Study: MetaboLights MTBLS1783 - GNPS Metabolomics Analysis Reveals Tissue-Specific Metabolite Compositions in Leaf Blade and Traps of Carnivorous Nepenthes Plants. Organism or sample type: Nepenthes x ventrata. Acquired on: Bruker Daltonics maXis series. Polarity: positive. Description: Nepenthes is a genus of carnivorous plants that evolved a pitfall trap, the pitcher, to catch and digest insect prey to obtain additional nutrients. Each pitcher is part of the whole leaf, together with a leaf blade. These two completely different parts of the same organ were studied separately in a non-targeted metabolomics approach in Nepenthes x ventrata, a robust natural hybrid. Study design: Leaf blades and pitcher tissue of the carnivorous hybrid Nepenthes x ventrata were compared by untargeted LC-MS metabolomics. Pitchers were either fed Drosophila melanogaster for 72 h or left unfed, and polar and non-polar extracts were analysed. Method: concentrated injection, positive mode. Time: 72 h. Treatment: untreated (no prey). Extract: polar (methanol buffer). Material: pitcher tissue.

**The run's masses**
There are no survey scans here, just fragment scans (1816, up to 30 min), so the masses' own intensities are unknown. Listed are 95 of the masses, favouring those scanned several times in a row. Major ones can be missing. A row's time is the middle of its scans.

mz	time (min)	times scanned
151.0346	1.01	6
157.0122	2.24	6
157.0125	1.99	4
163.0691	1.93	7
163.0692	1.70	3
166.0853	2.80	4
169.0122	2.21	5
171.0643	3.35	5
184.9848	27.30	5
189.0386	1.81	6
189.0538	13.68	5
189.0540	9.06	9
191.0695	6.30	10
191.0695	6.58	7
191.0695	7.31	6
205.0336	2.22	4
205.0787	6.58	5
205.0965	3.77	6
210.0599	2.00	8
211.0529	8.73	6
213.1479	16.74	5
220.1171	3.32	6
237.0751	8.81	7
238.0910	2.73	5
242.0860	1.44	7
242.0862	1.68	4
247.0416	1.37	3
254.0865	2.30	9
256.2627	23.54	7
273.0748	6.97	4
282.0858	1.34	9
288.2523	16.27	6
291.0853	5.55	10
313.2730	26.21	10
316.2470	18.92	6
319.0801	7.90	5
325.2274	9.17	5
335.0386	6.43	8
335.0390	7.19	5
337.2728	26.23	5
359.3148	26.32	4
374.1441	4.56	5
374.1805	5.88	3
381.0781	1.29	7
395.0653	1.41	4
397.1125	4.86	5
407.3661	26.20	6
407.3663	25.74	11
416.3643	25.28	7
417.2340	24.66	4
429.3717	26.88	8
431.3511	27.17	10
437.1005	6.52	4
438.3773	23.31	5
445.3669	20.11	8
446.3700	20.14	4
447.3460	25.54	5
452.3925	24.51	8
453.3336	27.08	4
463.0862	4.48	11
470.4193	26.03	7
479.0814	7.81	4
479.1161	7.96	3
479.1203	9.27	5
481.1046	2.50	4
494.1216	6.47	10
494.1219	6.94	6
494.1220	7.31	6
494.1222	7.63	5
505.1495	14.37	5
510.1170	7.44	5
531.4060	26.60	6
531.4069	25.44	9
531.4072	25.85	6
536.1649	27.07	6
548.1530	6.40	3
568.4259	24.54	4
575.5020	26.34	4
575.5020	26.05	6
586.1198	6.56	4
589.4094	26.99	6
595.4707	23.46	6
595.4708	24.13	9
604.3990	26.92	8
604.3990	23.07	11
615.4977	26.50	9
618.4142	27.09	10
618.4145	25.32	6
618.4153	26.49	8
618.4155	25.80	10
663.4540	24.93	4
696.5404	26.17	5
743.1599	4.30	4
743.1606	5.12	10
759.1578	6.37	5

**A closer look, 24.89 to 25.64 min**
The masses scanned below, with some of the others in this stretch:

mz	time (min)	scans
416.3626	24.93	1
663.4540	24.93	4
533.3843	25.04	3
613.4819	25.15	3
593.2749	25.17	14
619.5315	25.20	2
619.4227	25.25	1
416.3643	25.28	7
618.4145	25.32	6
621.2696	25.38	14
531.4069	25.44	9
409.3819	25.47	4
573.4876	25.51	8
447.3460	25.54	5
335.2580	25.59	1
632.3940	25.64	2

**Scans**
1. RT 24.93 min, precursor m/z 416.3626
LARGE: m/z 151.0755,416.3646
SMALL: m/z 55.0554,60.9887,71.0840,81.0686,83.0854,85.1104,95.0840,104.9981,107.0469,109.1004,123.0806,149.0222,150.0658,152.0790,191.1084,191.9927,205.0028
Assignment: Low-mass fragments fit 123.0806 C8H11O+, 109.1004 C8H13+.

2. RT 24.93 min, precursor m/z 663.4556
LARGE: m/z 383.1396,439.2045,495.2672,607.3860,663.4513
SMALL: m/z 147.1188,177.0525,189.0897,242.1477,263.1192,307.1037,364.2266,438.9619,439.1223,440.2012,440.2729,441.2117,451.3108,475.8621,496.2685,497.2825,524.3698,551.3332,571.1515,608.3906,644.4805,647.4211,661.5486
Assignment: C42H64O4P+; most likely C42H63O4P as [M+H]+. No structure assigned. This scan alone may not settle the call. Estimated probability 0.78.
Assigned peaks:
383.1396 = C22H24O4P+
439.2045 = C26H32O4P+
495.2672 = C30H40O4P+
497.2825 = C30H42O4P+
647.4211 = C41H60O4P+
663.4513 = C42H64O4P+ (precursor)
Candidates for C42H63O4P [M+H]+, with the chance of each:
18% Tris(2,4-di-tert-butylphenyl)phosphate, CC(C)(C)c1ccc(OP(=O)(Oc2ccc(C(C)(C)C)cc2C(C)(C)C)Oc2ccc(C(C)(C)C)cc2C(C)(C)C)c(C(C)(C)C)c1
82% other

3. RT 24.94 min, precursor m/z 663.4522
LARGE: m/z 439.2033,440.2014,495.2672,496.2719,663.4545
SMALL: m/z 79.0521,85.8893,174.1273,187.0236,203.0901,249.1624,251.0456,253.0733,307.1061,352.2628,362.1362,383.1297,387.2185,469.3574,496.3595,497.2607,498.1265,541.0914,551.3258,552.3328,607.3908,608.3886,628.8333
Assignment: C42H64O4P+; most likely C42H63O4P as [M+H]+. No structure assigned. Estimated probability 0.84. Class: Organic phosphoric acids and derivatives.
Assigned peaks:
251.0456 = C12H12O4P+
439.2033 = C26H32O4P+
495.2672 = C30H40O4P+
496.2719 = C30H41O4P+•
551.3258 = C34H48O4P+
607.3908 = C38H56O4P+
663.4545 = C42H64O4P+ (precursor)
Candidates for C42H63O4P [M+H]+, with the chance of each:
20% Tris(2,4-di-tert-butylphenyl)phosphate, CC(C)(C)c1ccc(OP(=O)(Oc2ccc(C(C)(C)C)cc2C(C)(C)C)Oc2ccc(C(C)(C)C)cc2C(C)(C)C)c(C(C)(C)C)c1
80% other

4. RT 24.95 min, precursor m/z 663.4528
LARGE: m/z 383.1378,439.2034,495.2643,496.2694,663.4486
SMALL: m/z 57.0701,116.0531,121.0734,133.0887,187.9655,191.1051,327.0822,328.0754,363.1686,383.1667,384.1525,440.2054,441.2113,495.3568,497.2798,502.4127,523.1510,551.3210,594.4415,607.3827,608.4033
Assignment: [M+H]+ of C42H63O4P, probably Tris(2,4-di-tert-butylphenyl)phosphate, CC(C)(C)c1ccc(OP(=O)(Oc2ccc(C(C)(C)C)cc2C(C)(C)C)Oc2ccc(C(C)(C)C)cc2C(C)(C)C)c(C(C)(C)C)c1. Estimated probability 0.77. Class: Organic phosphoric acids and derivatives.
Assigned peaks:
57.0701 = C4H9+ (*C(C)(C)C)
439.2034 = C26H32O4P+
495.2643 = C30H40O4P+
495.3568 = C29H52O4P+
497.2798 = C30H42O4P+
663.4486 = C42H64O4P+ (precursor)
Candidates for C42H63O4P [M+H]+, with the chance of each:
77% Tris(2,4-di-tert-butylphenyl)phosphate, CC(C)(C)c1ccc(OP(=O)(Oc2ccc(C(C)(C)C)cc2C(C)(C)C)Oc2ccc(C(C)(C)C)cc2C(C)(C)C)c(C(C)(C)C)c1
23% other

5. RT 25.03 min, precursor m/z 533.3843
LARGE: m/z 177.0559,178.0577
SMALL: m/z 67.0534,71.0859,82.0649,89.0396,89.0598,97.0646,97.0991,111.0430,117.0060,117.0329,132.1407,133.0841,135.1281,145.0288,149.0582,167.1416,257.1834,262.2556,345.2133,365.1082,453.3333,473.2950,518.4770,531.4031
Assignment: Best ion formula, uncertain: C32H53O6+. This scan alone may not settle the call.

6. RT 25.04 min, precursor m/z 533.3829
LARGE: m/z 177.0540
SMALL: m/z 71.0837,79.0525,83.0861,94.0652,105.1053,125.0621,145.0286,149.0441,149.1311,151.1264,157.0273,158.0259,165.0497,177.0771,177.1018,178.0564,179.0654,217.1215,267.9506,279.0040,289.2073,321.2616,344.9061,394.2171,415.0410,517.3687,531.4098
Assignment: C32H53O6+; most likely C32H52O6 as [M+H]+. No structure assigned. Estimated probability 0.75.
Assigned peaks:
83.0861 = C6H11+
145.0286 = C9H5O2+
149.0441 = C5H9O5+
177.0540 = C10H9O3+
217.1215 = C14H17O2+
Candidates for C32H52O6 [M+H]+, with the chance of each:
43% COc1cc(C=CC(=O)OCCCCCCCCCCCCCCCCCCCCCC(=O)O)ccc1O
57% other

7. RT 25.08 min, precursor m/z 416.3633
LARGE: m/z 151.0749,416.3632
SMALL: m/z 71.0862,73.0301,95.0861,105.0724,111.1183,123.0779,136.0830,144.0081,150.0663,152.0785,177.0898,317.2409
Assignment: Tentative formulas, best first: C24H51NO2P+, score 0.14.

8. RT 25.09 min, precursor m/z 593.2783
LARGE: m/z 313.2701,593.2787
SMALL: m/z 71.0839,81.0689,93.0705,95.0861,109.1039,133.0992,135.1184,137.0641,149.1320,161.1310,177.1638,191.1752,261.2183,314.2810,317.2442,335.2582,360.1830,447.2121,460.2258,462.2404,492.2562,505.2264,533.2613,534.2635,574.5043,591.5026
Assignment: Low-mass fragments fit 149.1320 C11H17+, 95.0861 C7H11+, 93.0705 C7H9+, 81.0689 C6H9+.

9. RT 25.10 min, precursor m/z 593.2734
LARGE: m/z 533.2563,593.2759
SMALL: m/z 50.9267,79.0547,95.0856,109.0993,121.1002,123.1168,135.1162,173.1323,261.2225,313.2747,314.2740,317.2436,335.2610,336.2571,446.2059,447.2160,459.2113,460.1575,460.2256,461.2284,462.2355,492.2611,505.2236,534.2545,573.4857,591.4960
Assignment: Best ion formula, uncertain: C35H37N4O5+.

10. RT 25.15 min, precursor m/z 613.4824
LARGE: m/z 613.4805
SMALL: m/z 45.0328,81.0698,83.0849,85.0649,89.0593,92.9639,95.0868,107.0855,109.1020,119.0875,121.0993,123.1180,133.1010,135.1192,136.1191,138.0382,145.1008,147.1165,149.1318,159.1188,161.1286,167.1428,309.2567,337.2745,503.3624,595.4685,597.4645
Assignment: Best ion formula, uncertain: C39H65O5+.

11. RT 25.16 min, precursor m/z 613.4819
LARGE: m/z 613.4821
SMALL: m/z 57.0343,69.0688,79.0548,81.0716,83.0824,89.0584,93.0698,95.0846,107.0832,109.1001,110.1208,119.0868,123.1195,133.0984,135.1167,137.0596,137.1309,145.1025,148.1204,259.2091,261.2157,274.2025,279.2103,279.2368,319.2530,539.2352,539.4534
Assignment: Ion formula C39H65O5+; adduct and structure open.

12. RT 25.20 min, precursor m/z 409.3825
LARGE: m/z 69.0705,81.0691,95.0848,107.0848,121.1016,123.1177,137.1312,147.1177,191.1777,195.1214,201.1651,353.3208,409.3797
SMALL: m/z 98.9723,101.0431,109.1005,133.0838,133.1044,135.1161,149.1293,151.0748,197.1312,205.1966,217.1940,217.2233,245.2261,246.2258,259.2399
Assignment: Ion formula C30H49+; adduct and structure open.

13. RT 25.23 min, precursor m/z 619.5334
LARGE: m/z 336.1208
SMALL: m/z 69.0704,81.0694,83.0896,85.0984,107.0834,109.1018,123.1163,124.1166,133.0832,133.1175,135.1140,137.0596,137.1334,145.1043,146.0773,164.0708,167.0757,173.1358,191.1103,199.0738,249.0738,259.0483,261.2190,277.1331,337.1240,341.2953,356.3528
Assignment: Low-mass fragments fit 123.1163 C9H15+, 109.1018 C8H13+, 81.0694 C6H9+, 69.0704 C5H9+.

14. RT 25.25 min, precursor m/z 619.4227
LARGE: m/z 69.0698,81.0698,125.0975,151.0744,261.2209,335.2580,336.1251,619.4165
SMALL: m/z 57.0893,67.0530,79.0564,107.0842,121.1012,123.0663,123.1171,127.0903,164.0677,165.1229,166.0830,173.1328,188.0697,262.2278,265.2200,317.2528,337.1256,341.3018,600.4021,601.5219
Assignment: Low-mass fragments fit 173.1328 C13H17+, 165.1229 C6H17N2O3+, 123.1171 C9H15+, 121.1012 C9H13+, 81.0698 C6H9+, 69.0698 C5H9+.

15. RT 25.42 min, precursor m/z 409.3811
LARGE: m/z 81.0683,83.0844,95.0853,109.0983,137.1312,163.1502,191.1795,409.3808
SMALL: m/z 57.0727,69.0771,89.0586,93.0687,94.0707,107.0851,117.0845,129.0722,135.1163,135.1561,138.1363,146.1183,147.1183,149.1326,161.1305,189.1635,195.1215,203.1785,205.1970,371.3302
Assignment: Ion formula C30H49+; adduct and structure open.

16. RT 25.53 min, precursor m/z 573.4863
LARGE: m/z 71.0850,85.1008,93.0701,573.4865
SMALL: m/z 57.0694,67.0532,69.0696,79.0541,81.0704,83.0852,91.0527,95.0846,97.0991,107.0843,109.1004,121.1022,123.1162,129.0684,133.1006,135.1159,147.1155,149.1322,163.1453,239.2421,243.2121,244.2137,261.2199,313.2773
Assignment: Best ion formula, uncertain: C37H65O4+. Estimated probability 0.84.
Assigned peaks:
57.0694 = C4H9+
67.0532 = C5H7+
69.0696 = C5H9+
71.0850 = C5H11+
79.0541 = C6H7+
81.0704 = C6H9+
83.0852 = C6H11+
85.1008 = C6H13+
93.0701 = C7H9+
95.0846 = C7H11+
109.1004 = C8H13+
123.1162 = C9H15+
133.1006 = C10H13+
135.1159 = C10H15+
149.1322 = C11H17+
261.2199 = C18H29O+
573.4865 = C37H65O4+ (precursor)

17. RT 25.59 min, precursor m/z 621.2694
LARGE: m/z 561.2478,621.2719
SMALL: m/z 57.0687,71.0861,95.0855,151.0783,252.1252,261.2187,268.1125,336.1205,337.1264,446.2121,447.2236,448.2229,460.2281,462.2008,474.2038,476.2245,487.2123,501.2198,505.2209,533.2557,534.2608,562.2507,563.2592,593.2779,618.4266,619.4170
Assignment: C36H37N4O6+; most likely C36H36N4O6 as [M+H]+. No structure assigned. Estimated probability 0.72. Class: Tetrapyrroles and derivatives. This scan alone may not settle the call.
Assigned peaks:
71.0861 = C5H11+
95.0855 = C7H11+
261.2187 = C16H27N3+•
268.1125 = C20H14N+
336.1205 = C18H16N4O3+•
446.2121 = C31H28NO2+
448.2229 = C26H30N3O4+
460.2281 = C32H30NO2+
462.2008 = C26H28N3O5+
476.2245 = C35H28N2+•
505.2209 = C31H29N4O3+
533.2557 = C33H33N4O3+
561.2478 = C34H33N4O4+
593.2779 = C35H37N4O5+
621.2719 = C36H37N4O6+ (precursor)

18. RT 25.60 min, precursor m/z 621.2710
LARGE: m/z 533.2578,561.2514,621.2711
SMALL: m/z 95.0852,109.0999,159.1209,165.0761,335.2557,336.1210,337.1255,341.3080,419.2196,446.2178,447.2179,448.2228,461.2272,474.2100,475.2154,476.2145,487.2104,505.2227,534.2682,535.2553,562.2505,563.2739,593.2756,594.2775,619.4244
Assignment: Losses from the precursor: CO to 593.2756, C2H4O2 to 561.2514, C6H10O4 to 475.2154. Low-mass fragments fit 95.0852 C7H11+.

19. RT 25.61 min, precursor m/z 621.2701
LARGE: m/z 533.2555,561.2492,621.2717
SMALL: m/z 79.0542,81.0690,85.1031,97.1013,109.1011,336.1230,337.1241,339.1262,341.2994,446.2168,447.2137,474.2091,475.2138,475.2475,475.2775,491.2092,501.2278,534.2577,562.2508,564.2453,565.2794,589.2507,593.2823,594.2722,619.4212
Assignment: Losses from the precursor: C2H4O2 to 561.2492, C6H10O4 to 475.2138. Low-mass fragments fit 109.1011 C8H13+, 97.1013 C7H13+, 81.0690 C6H9+, 79.0542 C6H7+.

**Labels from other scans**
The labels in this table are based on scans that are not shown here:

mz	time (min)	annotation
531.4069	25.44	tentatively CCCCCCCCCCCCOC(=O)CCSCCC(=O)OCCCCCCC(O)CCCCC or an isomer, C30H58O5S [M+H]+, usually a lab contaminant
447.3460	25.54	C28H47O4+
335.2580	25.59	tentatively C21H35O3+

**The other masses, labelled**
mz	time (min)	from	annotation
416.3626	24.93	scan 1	unknown
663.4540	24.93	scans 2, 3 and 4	likely Tris(2,4-di-tert-butylphenyl)phosphate, C42H63O4P [M+H]+, usually a lab contaminant
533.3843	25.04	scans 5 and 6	probably C32H52O6 [M+H]+
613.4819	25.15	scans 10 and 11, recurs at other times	tentatively C39H65O5+ (perhaps background, or a peak's tail)
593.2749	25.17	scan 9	tentatively C35H37N4O5+
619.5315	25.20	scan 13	unknown
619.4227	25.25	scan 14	unknown
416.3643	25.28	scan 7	unknown
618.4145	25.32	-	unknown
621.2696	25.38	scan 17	probably C36H36N4O6 [M+H]+
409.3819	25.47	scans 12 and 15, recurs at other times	probably C30H49+ (perhaps background, or a peak's tail)
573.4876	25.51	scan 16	tentatively C37H65O4+
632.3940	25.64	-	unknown